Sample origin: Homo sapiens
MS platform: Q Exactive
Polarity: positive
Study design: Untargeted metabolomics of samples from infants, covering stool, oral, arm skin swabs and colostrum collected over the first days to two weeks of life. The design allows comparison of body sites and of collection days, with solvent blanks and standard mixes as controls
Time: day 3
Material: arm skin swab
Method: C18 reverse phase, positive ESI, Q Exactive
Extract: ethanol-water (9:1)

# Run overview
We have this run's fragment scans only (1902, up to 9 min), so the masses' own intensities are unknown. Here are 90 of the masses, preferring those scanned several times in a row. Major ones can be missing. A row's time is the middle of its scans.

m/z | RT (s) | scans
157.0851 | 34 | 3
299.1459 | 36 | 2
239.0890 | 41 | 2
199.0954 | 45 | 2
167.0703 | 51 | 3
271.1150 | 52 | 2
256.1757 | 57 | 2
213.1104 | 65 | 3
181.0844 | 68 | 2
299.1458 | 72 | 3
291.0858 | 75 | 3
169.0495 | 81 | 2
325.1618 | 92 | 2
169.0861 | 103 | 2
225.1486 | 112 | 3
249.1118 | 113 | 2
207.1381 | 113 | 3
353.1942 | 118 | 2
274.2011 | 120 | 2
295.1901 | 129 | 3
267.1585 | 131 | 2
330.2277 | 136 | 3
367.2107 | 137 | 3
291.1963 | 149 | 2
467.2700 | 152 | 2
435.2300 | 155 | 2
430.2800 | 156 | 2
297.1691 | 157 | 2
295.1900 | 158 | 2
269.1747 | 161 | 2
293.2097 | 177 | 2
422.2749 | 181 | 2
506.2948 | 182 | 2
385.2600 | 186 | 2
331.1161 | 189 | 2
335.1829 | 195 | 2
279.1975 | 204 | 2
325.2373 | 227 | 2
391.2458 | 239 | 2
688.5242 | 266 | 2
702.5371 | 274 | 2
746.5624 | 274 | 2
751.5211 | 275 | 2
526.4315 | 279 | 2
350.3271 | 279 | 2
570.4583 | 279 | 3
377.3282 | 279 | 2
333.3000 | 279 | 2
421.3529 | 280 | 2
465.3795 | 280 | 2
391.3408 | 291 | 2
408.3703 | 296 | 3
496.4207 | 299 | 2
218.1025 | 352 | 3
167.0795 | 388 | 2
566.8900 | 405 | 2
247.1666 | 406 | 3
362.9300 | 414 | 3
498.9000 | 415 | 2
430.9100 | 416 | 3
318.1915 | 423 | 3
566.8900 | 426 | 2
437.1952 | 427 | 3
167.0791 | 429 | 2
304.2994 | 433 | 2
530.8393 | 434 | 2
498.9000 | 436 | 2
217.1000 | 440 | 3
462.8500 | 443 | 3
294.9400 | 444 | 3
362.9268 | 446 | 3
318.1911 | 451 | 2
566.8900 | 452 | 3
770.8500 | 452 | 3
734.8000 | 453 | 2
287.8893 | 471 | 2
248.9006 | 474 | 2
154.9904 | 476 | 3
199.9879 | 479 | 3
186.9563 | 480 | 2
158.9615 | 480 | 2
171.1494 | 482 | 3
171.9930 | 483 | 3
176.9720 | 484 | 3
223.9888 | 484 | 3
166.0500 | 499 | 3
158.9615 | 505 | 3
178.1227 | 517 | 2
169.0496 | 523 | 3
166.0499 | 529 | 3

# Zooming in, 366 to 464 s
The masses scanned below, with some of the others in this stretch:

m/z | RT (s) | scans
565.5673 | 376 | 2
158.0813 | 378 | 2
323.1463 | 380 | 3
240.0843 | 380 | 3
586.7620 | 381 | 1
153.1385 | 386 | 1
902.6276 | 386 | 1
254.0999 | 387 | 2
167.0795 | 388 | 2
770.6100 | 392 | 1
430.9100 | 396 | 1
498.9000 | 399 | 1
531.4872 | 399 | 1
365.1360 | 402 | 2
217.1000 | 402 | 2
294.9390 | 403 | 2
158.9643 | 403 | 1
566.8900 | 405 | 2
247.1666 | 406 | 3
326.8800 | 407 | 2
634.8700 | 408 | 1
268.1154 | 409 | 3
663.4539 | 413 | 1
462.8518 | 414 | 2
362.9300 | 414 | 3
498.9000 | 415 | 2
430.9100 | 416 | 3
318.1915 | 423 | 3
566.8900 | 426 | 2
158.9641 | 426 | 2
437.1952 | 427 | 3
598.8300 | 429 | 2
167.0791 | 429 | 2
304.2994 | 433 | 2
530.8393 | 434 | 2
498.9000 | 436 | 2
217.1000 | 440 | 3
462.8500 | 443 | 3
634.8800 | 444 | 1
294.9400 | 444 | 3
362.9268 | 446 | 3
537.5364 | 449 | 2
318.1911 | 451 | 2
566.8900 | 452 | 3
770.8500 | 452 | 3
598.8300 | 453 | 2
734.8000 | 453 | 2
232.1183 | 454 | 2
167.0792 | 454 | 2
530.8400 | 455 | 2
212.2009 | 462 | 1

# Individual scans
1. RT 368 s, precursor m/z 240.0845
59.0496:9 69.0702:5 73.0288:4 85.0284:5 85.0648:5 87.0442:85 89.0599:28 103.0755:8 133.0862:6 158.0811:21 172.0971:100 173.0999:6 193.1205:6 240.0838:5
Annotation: Likely formula C9H15NO5 ([M+Na]+, ion C9H15NNaO5+). Another ion of the same compound would help confirm this.

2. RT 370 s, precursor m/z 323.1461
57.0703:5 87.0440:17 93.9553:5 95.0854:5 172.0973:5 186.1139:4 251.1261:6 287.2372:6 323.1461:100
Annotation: Ion formula probably C15H24NaO6+.

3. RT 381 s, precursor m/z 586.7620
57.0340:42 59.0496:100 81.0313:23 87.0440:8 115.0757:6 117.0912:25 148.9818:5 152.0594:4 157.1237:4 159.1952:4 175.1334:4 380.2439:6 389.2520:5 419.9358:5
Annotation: Low-mass fragments fit 115.0757 C6H11O2+, 87.0440 C4H7O2+, 59.0496 C3H7O+, 57.0340 C3H5O+.

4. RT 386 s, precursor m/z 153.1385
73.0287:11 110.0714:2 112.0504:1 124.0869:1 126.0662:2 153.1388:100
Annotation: Ion formula probably C9H17N2+.

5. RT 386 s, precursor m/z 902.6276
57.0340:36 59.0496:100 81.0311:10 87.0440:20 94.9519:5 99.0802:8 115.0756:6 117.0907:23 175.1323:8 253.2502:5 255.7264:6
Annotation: Low-mass fragments fit 115.0756 C6H11O2+, 87.0440 C4H7O2+, 59.0496 C3H7O+, 57.0340 C3H5O+.

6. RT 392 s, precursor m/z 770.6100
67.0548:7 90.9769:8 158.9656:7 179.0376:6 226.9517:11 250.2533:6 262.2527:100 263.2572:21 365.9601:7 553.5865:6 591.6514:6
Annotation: A weak lead: HexCer 38:2;O3, C44H83NO9, [M+H]+. This scan alone may not settle the call.

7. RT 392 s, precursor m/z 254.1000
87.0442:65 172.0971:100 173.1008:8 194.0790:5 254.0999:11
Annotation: Fragments: 194.0790 C8H13NNaO3+, 172.0971 C8H14NO3+, 87.0442 C4H7O2+. Tentatively 2-[acetyl(2-acetyloxyethyl)amino]ethyl acetate, CC(=O)OCCN(CCOC(C)=O)C(C)=O (C10H17NO5, [M+Na]+). Class: Carboxylic acids and derivatives.
Ranked candidates for C10H17NO5 [M+Na]+: 2-[acetyl(2-acetyloxyethyl)amino]ethyl acetate, CC(=O)OCCN(CCOC(C)=O)C(C)=O 0.65; something else 0.35

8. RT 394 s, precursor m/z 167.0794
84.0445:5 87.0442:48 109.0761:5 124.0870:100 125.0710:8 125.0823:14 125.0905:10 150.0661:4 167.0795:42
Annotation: Low-mass fragments fit 87.0442 C4H7O2+.

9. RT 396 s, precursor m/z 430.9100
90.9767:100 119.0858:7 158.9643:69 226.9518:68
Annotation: Likely salt cluster ion.

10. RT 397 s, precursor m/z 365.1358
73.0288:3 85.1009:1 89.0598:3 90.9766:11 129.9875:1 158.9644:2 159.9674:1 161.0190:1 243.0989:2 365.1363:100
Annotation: Composition C20H22NaO5+; not identified further. Another ion of the same compound would help confirm this.

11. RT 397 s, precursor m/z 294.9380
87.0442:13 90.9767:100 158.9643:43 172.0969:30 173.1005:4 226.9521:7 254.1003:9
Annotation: Likely salt cluster ion.

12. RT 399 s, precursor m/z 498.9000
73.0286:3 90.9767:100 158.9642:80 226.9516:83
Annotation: Likely salt cluster ion.

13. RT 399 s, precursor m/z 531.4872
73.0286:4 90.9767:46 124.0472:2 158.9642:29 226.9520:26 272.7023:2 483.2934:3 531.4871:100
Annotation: Ion formula probably C32H64N2NaO2+. Another ion of the same compound would help confirm this. Much of the strong signal is not assigned to this ion.

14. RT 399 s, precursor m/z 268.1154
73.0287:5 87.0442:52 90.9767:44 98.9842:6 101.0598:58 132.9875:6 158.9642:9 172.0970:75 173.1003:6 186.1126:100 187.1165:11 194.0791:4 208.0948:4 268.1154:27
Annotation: Ion formula probably C11H19NNaO5+. Another ion of the same compound would help confirm this.

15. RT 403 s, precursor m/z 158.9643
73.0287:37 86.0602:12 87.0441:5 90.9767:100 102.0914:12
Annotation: No annotation.

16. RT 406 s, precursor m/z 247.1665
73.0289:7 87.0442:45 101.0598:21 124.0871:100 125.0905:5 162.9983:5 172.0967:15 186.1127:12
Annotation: Ion formula probably C12H19N6+. The call may need more than this one scan.

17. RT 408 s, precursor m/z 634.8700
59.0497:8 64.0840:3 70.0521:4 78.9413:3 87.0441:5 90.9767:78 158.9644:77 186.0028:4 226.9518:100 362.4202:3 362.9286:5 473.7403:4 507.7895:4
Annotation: Likely inorganic or metal-containing ion.

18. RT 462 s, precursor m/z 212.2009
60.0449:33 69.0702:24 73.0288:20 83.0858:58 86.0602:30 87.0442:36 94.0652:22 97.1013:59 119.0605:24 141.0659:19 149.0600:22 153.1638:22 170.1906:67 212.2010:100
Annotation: Assigned product ions: 170.1906 C11H24N+, 97.1013 C7H13+, 83.0858 C6H11+. Composition C13H26NO+; not identified further.

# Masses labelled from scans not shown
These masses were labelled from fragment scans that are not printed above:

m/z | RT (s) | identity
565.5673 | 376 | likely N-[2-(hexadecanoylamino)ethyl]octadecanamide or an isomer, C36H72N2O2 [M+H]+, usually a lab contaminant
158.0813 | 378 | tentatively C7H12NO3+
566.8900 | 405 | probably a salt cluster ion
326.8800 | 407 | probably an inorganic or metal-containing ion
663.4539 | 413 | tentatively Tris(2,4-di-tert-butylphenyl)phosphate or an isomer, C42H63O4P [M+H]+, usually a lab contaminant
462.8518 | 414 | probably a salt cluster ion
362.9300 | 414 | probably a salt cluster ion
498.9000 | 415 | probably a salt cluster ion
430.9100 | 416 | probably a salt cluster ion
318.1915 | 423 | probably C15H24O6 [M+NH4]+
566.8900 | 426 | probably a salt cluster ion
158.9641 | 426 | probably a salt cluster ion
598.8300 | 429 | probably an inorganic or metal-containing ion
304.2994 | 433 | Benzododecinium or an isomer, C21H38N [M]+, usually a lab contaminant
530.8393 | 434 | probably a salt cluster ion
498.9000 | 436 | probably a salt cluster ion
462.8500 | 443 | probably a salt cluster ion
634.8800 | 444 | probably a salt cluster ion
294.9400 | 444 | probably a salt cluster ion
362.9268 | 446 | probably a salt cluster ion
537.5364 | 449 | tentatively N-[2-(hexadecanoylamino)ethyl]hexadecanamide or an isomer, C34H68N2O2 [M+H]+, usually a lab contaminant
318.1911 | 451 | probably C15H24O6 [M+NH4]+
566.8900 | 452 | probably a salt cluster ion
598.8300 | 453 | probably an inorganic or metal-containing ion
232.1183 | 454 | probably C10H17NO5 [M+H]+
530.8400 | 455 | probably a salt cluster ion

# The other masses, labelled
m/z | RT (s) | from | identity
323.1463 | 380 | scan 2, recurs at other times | tentatively C15H24NaO6+ (perhaps background, or a peak's tail)
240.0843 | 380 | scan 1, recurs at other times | probably C9H15NO5 [M+Na]+ (perhaps background, or a peak's tail)
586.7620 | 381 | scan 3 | no label
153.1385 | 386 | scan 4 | tentatively C9H17N2+
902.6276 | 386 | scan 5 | no label
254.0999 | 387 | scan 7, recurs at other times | tentatively 2-[acetyl(2-acetyloxyethyl)amino]ethyl acetate, C10H17NO5 [M+Na]+, usually a lab contaminant (perhaps background, or a peak's tail)
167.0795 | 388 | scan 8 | no label
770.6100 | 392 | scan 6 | tentatively HexCer 38:2;O3, C44H83NO9 [M+H]+
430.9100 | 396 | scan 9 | probably a salt cluster ion
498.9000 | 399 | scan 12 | probably a salt cluster ion
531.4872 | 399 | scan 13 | tentatively C32H64N2NaO2+ (the spectrum may be mixed)
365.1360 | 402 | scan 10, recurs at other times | probably C20H22NaO5+ (perhaps background, or a peak's tail)
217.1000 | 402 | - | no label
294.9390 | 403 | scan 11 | probably a salt cluster ion
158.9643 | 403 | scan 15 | no label
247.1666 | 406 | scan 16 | tentatively C12H19N6+
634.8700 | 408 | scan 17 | probably an inorganic or metal-containing ion
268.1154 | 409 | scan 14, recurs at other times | tentatively C11H19NNaO5+ (perhaps background, or a peak's tail)
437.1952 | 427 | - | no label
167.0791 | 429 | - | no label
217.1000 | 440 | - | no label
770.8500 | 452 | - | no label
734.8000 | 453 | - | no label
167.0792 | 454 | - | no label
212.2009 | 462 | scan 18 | C13H26NO+